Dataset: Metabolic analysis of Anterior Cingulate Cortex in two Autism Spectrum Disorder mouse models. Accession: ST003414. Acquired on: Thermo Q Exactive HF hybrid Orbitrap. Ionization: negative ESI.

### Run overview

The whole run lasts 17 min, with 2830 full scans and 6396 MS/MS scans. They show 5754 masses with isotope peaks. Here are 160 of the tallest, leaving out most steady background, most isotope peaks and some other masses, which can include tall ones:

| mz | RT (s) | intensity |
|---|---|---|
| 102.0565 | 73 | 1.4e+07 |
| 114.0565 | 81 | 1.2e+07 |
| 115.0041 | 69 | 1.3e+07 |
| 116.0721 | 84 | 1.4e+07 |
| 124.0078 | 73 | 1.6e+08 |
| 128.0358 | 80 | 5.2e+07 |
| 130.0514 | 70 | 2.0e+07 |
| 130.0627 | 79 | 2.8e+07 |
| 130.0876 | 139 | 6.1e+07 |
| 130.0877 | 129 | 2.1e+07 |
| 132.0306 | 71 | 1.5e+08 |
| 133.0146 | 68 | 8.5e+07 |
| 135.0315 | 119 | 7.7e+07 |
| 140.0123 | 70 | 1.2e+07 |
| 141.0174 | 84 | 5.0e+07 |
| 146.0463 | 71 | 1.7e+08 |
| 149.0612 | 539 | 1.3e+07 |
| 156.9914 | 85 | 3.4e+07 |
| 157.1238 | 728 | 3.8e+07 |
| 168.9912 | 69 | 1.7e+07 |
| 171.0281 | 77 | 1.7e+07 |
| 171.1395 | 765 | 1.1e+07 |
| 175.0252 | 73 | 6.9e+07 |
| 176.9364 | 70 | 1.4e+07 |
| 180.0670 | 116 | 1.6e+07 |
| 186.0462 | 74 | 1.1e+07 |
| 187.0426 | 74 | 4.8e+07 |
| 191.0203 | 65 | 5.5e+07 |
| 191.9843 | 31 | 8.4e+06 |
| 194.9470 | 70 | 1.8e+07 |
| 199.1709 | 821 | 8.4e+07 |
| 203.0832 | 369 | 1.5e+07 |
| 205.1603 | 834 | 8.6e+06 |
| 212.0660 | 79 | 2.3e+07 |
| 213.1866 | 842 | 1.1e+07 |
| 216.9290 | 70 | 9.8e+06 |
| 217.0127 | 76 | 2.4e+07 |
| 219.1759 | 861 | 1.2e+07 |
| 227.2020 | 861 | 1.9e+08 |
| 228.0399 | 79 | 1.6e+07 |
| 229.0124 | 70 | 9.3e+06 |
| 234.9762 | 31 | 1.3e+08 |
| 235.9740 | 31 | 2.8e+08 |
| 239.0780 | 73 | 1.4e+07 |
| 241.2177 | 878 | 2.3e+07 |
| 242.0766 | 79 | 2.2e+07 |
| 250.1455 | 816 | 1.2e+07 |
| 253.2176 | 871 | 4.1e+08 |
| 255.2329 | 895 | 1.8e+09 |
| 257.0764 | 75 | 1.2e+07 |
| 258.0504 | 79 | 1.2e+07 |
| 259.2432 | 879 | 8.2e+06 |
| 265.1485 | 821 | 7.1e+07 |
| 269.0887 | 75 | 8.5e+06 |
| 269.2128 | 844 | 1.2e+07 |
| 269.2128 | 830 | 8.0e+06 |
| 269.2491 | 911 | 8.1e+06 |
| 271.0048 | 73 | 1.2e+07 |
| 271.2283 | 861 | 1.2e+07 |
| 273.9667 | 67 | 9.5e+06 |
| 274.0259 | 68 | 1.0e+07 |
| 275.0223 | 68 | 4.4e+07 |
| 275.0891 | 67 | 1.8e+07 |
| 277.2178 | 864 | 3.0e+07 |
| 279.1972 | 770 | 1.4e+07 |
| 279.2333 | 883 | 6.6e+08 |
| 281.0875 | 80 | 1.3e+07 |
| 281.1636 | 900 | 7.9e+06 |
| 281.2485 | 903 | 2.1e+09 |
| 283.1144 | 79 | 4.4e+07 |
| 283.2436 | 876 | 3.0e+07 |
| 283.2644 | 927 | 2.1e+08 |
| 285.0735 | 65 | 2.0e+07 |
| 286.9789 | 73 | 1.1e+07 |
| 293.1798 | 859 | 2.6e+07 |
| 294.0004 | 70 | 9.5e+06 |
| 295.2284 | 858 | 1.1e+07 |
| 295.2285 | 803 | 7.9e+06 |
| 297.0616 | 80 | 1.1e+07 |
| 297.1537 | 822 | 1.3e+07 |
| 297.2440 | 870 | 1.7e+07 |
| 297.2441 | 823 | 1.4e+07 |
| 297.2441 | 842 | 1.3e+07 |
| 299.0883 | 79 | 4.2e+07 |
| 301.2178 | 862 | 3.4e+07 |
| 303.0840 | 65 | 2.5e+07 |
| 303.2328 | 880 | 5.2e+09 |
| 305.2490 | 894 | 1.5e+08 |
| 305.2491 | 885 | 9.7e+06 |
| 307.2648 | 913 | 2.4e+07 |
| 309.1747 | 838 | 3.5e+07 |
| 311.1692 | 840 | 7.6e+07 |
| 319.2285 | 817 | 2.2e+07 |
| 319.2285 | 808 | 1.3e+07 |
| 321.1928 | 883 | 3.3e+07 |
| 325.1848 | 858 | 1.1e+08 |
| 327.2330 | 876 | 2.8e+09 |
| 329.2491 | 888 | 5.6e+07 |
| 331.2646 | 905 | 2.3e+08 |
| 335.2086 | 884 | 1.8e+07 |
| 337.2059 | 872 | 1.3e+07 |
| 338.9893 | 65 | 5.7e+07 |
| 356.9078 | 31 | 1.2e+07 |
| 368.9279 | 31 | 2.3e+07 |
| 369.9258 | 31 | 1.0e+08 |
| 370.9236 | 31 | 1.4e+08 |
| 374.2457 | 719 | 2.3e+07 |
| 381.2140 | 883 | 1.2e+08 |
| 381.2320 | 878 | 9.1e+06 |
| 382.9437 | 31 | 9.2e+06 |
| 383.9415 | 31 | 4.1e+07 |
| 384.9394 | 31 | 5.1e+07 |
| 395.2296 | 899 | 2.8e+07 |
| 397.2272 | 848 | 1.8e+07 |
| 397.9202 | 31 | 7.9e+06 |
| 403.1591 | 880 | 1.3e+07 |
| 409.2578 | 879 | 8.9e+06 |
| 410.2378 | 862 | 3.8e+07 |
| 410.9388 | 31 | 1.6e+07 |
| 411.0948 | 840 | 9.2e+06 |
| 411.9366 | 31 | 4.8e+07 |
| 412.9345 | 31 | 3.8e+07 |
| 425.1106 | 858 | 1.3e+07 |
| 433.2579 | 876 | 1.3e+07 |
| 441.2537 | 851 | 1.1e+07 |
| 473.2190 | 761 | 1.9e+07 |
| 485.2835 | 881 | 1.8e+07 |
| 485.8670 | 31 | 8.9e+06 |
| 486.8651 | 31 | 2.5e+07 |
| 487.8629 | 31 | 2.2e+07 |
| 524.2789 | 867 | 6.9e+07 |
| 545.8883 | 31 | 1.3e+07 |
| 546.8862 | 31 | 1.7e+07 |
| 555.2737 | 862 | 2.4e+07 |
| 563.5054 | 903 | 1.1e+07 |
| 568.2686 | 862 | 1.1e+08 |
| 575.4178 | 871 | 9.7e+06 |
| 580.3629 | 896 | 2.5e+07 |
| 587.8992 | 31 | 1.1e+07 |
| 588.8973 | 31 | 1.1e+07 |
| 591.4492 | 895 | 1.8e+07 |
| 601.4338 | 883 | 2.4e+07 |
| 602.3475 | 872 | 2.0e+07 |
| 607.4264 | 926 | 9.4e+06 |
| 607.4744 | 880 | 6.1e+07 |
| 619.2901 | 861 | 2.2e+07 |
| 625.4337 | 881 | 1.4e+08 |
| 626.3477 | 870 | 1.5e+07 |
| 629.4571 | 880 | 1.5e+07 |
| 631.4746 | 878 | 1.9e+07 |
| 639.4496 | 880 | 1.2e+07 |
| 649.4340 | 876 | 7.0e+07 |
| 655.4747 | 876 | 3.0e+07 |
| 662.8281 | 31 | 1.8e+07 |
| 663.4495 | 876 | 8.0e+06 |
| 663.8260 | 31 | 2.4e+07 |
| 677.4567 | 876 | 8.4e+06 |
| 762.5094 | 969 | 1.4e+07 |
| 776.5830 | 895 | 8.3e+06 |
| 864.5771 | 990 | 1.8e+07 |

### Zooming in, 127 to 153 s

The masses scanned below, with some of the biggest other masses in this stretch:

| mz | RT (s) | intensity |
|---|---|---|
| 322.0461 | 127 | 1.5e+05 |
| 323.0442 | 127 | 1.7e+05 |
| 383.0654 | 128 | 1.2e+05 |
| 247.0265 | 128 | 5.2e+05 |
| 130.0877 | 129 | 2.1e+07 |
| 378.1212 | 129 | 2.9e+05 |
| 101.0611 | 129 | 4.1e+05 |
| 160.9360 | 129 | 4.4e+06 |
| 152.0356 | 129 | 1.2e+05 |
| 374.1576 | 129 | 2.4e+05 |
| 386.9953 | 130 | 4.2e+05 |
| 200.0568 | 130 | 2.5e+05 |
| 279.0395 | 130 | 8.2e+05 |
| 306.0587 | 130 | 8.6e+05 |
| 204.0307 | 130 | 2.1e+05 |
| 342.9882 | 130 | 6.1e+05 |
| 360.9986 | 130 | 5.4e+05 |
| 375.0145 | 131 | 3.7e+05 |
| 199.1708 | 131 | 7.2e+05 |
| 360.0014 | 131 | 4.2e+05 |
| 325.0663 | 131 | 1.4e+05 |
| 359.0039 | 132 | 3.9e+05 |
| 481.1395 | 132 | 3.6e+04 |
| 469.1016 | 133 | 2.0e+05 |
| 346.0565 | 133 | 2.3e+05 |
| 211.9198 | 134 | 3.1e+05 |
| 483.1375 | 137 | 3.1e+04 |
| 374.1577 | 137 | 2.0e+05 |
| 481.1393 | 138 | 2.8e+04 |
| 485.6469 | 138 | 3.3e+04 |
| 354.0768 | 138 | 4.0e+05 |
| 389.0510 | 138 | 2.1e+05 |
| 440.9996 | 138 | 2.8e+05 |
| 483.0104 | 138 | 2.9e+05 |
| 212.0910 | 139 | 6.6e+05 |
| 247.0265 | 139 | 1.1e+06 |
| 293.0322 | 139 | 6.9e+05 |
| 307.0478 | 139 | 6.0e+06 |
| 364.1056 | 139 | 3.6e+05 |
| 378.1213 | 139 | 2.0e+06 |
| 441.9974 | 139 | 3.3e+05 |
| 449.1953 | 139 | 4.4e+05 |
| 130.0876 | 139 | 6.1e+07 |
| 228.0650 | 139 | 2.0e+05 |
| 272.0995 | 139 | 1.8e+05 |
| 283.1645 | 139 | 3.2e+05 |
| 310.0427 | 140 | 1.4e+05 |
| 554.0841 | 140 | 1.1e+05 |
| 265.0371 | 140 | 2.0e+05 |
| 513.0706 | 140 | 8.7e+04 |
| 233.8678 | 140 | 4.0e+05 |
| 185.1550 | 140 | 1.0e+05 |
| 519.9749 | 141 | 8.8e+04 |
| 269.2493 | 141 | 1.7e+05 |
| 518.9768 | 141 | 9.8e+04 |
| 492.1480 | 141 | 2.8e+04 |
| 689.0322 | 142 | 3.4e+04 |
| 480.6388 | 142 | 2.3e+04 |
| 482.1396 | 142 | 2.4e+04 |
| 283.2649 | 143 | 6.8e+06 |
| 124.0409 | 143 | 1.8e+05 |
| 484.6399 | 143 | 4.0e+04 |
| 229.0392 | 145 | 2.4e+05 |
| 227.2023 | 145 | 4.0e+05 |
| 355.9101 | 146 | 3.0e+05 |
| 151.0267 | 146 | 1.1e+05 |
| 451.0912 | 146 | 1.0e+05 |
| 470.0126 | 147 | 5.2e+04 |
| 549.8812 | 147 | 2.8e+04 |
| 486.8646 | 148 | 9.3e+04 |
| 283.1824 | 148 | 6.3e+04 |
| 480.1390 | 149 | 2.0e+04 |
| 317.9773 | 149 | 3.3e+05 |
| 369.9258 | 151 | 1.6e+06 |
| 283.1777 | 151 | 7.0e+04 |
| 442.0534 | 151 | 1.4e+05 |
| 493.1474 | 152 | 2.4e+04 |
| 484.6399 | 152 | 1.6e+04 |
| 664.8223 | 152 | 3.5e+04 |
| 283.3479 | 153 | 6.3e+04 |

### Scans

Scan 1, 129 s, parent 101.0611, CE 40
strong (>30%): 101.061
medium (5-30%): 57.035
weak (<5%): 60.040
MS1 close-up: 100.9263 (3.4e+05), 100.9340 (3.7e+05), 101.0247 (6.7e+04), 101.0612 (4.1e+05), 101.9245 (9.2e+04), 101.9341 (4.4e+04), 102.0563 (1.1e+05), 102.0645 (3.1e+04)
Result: Ion C5H9O2-, likely [M-H]- of C5H10O2; structure open. A better scan would help confirm this. Confidence 0.89. The spectrum may be mixed.
Candidates for C5H10O2 [M-H]-, with the chance of each: isovalerate, CC(C)CC(=O)O 10%; 2-methylbutanoate, CCC(C)C(=O)O 7%; Pivalic acid, CC(C)(C)C(=O)O 6%; something else 77%
Peaks: 101.061: C5H9O2- precursor; 57.035: C3H5O- (loss of C2H4O)

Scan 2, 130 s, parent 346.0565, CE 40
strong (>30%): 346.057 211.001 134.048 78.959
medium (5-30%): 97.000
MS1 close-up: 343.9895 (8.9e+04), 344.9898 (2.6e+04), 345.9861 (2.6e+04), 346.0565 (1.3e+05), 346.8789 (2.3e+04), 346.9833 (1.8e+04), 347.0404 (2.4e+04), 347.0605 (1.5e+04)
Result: Ion formula C10H13N5O7P-; adduct and structure open. Confidence 1.00. Likely class: Purine nucleotides.
Peaks: 346.057: C10H13N5O7P- precursor; 134.048: C5H4N5-; 78.959: O3P-

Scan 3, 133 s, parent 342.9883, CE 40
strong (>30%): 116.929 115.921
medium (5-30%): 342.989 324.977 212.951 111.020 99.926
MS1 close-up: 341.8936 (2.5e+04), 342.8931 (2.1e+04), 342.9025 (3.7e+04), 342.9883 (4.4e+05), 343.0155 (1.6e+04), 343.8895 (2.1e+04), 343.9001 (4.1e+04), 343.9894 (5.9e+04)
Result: Likely inorganic or metal-containing ion. Confidence 0.80.

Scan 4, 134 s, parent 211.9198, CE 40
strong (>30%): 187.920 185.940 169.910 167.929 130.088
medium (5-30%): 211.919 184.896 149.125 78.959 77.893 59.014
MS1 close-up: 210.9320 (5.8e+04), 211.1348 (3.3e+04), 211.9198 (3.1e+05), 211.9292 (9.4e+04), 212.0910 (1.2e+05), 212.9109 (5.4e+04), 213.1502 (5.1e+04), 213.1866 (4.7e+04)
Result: Likely inorganic or metal-containing ion. Confidence 0.80.

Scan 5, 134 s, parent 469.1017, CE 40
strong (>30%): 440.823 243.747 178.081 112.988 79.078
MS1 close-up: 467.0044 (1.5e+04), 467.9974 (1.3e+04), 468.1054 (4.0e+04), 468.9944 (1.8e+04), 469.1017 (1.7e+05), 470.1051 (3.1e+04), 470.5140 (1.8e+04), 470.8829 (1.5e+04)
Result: Likely inorganic or metal-containing ion. Confidence 0.65.

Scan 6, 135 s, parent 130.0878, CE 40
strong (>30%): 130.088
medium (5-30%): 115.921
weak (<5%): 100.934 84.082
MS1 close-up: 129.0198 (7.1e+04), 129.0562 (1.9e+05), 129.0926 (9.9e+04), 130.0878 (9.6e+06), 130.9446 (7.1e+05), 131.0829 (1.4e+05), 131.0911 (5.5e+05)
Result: Ion formula C6H12NO2-; adduct and structure open.

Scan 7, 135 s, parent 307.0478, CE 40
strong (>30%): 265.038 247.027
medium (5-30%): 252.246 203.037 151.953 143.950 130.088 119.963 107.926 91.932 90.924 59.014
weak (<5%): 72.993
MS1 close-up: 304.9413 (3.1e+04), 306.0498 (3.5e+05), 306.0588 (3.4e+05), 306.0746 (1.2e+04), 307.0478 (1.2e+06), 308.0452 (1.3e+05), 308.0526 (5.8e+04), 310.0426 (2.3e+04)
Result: Tentative composition C14H11O8-.

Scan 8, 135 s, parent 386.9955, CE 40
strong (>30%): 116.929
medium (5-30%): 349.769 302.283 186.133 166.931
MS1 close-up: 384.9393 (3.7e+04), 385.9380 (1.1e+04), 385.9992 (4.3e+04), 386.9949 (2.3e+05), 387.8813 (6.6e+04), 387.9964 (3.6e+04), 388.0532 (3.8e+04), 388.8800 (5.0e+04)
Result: Likely inorganic or metal-containing ion. Confidence 0.65.

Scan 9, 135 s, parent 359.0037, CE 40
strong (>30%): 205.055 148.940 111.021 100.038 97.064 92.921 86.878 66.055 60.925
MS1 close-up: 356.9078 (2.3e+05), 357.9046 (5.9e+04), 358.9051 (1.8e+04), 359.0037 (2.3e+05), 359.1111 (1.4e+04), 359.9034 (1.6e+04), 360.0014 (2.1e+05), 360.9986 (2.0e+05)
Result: Likely inorganic or metal-containing ion. A better scan would help confirm this. Confidence 0.78.

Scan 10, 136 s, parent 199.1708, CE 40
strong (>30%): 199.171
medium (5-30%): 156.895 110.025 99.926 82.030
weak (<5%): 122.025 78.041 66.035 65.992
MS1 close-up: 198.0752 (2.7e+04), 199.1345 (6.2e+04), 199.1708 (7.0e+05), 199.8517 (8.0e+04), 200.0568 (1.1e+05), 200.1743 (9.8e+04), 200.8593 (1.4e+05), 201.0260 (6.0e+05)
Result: Ion formula C12H23O2-; adduct and structure open.

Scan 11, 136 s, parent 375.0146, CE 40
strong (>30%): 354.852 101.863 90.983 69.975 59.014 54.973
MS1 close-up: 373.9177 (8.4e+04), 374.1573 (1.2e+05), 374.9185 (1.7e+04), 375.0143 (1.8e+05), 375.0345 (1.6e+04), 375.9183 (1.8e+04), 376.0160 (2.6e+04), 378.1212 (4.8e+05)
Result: Likely inorganic or metal-containing ion. Confidence 0.65.

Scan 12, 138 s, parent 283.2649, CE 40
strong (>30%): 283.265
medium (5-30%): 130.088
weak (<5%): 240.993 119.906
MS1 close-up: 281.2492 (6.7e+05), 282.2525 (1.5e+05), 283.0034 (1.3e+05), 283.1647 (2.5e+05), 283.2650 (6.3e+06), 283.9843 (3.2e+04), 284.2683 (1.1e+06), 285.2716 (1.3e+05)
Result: Ion formula C18H35O2-; adduct and structure open.

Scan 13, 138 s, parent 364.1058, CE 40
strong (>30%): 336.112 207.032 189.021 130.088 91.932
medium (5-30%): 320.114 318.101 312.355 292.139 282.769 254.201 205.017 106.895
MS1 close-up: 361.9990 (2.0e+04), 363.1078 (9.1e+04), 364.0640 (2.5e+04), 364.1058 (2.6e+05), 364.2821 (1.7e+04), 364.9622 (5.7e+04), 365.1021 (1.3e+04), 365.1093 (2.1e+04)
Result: Tentative composition C18H14N5O4-. A better scan would help confirm this.

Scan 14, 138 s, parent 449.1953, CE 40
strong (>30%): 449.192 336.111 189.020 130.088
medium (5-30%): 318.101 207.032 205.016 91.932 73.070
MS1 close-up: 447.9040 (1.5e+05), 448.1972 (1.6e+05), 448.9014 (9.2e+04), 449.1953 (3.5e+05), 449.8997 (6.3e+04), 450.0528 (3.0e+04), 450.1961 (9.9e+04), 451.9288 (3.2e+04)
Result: No annotation.

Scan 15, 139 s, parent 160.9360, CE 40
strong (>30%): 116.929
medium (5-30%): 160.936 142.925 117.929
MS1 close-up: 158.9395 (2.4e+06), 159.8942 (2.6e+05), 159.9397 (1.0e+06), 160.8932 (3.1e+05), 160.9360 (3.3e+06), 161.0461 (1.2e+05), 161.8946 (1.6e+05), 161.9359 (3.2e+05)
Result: Likely inorganic or metal-containing ion. Confidence 0.80.

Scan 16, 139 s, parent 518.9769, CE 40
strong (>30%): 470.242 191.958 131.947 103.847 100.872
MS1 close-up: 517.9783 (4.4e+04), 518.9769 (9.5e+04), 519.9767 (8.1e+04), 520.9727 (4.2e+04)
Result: Likely inorganic or metal-containing ion. Confidence 0.65.

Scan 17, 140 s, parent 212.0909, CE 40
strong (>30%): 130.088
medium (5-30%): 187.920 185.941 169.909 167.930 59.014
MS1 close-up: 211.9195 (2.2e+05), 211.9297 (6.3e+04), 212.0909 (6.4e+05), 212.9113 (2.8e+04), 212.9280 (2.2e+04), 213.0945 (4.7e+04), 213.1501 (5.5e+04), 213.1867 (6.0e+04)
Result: Comes out with scan 6, and together they fit one molecule, C6H13NO2, as [M-H]- there and [M-H+CH3COONa]- here. From this scan alone: Unknown.

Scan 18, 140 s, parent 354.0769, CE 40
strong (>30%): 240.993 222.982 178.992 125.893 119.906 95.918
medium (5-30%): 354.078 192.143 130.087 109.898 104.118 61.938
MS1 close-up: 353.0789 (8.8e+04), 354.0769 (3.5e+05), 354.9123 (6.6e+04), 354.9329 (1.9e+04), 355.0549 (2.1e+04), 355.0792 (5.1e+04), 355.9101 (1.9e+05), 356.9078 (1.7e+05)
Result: Appears at about the same time as scan 13, and the two masses fit one molecule, C17H13N5O2, as [M+HCOO]- there and [M+Cl]- here. Going by this scan only: Likely inorganic or metal-containing ion. Confidence 0.80.

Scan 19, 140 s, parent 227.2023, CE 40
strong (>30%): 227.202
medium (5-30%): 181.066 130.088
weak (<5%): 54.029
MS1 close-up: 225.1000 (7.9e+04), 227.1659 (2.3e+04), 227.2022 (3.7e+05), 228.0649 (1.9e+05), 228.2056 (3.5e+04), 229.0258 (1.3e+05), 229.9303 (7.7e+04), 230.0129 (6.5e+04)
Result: Tentative composition C14H27O2-.

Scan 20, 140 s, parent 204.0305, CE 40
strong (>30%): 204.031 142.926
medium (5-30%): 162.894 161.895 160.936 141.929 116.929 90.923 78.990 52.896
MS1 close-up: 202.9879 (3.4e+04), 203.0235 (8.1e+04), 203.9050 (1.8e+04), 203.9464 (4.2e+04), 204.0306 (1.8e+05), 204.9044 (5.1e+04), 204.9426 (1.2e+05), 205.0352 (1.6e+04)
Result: Likely inorganic or metal-containing ion. Confidence 0.80.

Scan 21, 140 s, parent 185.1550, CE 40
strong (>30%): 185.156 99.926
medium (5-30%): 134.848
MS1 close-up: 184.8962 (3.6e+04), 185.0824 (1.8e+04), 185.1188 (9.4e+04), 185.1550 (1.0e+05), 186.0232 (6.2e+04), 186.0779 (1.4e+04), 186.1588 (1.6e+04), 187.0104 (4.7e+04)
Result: Tentative composition C11H21O2-. A better scan would help confirm this. The spectrum may be mixed.

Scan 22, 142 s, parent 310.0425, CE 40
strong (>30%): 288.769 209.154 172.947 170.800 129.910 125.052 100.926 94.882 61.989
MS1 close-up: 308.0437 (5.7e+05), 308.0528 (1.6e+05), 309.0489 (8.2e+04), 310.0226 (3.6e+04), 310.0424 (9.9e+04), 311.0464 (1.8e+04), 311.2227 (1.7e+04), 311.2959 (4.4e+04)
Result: Likely inorganic or metal-containing ion. Confidence 0.65.

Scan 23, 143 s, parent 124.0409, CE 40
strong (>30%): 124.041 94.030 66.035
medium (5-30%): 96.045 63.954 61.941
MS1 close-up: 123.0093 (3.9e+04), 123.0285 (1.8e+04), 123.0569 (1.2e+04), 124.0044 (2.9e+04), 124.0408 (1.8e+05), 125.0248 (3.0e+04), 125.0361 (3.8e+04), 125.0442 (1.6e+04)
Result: Ion formula C6H6NO2-; adduct and structure open. Confidence 1.00. Likely class: Organooxygen compounds.
Peaks: 124.041: C6H6NO2- precursor; 96.045: C5H6NO- (loss of CO); 94.030: C5H4NO- (loss of CH2O); 66.035: C4H4N- (loss of C2H2O2)

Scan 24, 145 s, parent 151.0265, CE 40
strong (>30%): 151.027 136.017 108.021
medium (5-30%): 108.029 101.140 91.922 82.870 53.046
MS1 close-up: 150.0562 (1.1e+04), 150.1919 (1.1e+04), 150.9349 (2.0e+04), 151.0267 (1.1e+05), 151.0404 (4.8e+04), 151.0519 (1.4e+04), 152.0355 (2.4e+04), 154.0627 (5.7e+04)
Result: Ion C5H3N4O2-, likely [M-H]- of C5H4N4O2; structure open.

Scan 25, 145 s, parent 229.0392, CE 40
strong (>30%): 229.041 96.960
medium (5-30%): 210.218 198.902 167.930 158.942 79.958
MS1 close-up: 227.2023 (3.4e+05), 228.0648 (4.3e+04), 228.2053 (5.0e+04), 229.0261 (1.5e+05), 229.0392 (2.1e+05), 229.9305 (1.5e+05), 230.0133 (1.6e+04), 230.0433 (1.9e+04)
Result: Likely inorganic or metal-containing ion. Confidence 0.65.

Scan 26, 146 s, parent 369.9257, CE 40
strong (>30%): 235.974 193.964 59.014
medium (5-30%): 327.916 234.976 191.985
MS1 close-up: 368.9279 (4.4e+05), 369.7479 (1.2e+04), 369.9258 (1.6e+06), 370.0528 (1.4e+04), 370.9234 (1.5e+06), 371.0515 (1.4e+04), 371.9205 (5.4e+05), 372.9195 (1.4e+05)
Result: Likely inorganic or metal-containing ion. Confidence 0.80.

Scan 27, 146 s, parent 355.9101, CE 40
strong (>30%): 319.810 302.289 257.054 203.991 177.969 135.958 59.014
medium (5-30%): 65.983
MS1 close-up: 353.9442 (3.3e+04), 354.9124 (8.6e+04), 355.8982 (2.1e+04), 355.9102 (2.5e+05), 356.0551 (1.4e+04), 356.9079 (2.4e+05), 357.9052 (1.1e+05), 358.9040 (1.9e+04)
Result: Likely inorganic or metal-containing ion. A better scan would help confirm this. Confidence 0.78.

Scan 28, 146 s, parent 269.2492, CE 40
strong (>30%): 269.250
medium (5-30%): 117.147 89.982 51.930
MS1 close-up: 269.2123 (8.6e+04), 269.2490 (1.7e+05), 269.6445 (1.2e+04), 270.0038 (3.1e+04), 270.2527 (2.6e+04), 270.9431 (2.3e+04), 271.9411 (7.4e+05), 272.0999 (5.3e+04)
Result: Ion formula C17H33O2-; adduct and structure open.

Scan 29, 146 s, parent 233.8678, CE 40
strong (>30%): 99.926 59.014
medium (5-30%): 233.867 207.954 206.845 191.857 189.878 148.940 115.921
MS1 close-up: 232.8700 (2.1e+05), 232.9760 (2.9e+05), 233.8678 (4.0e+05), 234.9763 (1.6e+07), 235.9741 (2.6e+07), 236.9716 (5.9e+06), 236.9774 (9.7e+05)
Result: Likely inorganic or metal-containing ion. Confidence 0.80.

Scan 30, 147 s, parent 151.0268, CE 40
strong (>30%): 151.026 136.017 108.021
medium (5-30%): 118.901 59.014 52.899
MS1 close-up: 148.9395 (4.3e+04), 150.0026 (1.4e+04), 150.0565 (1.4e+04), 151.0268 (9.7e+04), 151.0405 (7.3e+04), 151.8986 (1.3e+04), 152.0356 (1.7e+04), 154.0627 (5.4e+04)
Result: Tentative composition C5H3N4O2-.

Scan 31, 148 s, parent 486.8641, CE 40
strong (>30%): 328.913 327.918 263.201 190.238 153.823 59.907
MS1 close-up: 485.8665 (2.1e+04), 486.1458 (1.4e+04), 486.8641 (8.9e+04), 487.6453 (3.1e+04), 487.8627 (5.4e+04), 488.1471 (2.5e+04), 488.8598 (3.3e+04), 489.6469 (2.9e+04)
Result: Likely inorganic or metal-containing ion. Confidence 0.65.

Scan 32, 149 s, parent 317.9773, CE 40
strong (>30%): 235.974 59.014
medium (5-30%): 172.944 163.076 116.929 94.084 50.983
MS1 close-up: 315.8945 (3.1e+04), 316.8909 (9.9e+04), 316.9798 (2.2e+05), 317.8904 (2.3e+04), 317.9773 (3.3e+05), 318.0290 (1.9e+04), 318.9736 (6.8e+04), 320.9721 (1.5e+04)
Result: Reads as salt cluster ion (C6H11NO8PNaK-). Confidence 0.84.

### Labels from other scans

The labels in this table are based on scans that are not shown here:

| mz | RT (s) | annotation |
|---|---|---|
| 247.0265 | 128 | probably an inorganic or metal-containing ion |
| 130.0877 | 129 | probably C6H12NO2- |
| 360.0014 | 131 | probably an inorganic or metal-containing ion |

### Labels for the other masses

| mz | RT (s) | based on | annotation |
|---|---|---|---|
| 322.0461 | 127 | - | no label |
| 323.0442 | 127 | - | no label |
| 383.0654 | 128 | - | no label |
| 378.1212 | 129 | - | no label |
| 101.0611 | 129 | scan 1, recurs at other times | probably C5H10O2 [M-H]- (the spectrum may be mixed) (perhaps background, or a peak's tail) |
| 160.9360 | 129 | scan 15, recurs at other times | probably an inorganic or metal-containing ion (perhaps background, or a peak's tail) |
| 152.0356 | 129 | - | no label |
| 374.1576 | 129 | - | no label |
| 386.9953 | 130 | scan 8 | probably an inorganic or metal-containing ion |
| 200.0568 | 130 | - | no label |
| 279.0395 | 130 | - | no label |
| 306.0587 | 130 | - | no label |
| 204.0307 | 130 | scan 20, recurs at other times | probably an inorganic or metal-containing ion (perhaps background, or a peak's tail) |
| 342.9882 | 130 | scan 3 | probably an inorganic or metal-containing ion |
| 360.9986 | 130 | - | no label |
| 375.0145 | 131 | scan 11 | probably an inorganic or metal-containing ion |
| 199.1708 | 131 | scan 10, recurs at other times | probably C12H23O2- (perhaps background, or a peak's tail) |
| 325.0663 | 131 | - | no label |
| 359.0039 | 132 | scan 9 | probably an inorganic or metal-containing ion |
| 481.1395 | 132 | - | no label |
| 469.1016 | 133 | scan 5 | probably an inorganic or metal-containing ion |
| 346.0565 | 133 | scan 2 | C10H13N5O7P- |
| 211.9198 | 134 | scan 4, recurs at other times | probably an inorganic or metal-containing ion (perhaps background, or a peak's tail) |
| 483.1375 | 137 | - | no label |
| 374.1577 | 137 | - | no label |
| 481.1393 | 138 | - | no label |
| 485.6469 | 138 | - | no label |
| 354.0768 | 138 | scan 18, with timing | probably [M+Cl]- of the molecule that gives 364.1056 (tentatively C17H13N5O2) |
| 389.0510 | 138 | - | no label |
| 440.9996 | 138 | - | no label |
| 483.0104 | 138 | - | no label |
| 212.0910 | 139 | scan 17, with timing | probably [M-H+CH3COONa]- of the molecule that gives 130.0876 (C6H13NO2) |
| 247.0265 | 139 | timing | probably [M-H]- of the molecule that gives 307.0478 (tentatively C12H8O6) |
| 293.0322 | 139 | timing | probably [M+HCOO]- of the molecule that gives 307.0478 (tentatively C12H8O6) |
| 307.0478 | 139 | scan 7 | tentatively C14H11O8-, which with 247.0265 and 293.0322 fits [M+CH3COO]- of C12H8O6 |
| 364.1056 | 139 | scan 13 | tentatively C18H14N5O4-, which with 378.1213 and 354.0768 fits [M+HCOO]- of C17H13N5O2 |
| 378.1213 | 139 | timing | probably [M+CH3COO]- of the molecule that gives 364.1056 (tentatively C17H13N5O2) |
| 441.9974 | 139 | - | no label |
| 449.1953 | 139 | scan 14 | no label |
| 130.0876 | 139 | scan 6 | probably C6H12NO2-, which with 212.0910 and 283.1645 fits [M-H]- of C6H13NO2 |
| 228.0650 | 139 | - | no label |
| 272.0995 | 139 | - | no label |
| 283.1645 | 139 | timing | probably [2M+Na-2H]- of the molecule that gives 130.0876 (C6H13NO2) |
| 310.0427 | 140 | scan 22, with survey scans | probably an isotope peak of 308.0440 |
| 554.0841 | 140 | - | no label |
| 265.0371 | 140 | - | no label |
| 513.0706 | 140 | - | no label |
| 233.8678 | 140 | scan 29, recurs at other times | probably an inorganic or metal-containing ion (perhaps background, or a peak's tail) |
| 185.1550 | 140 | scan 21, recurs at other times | tentatively C11H21O2- (the spectrum may be mixed) (perhaps background, or a peak's tail) |
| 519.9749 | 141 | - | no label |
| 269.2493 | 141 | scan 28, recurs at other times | probably C17H33O2- (perhaps background, or a peak's tail) |
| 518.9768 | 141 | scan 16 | probably an inorganic or metal-containing ion |
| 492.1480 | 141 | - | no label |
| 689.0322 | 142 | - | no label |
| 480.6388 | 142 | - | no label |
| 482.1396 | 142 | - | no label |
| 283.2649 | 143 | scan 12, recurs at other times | probably C18H35O2- (perhaps background, or a peak's tail) |
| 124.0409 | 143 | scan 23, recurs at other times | C6H6NO2- (perhaps background, or a peak's tail) |
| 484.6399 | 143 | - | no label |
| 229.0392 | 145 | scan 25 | probably an inorganic or metal-containing ion |
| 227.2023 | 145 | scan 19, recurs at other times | tentatively C14H27O2- (perhaps background, or a peak's tail) |
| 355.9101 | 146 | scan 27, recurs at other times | probably an inorganic or metal-containing ion (perhaps background, or a peak's tail) |
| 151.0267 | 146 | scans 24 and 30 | probably C5H4N4O2 [M-H]- |
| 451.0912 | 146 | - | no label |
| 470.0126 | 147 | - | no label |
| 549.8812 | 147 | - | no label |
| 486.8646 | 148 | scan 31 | probably an inorganic or metal-containing ion |
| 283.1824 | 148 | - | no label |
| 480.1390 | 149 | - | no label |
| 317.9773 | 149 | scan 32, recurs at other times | probably a salt cluster ion (perhaps background, or a peak's tail) |
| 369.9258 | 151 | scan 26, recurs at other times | probably an inorganic or metal-containing ion (perhaps background, or a peak's tail) |
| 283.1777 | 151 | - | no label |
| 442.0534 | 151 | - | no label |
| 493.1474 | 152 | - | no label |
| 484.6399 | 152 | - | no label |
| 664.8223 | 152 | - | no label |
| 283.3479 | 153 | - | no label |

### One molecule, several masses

- At 139 s, 3 masses probably come from one molecule, C12H8O6: 307.0478 [M+CH3COO]-, 247.0265 [M-H]- and 293.0322 [M+HCOO]-.
- At 139 s, 3 masses probably come from one molecule, C17H13N5O2: 364.1056 [M+HCOO]-, 378.1213 [M+CH3COO]- and 354.0768 [M+Cl]-.
- At 139 s, 3 masses probably come from one molecule, C6H13NO2: 130.0876 [M-H]-, 212.0910 [M-H+CH3COONa]- and 283.1645 [2M+Na-2H]-.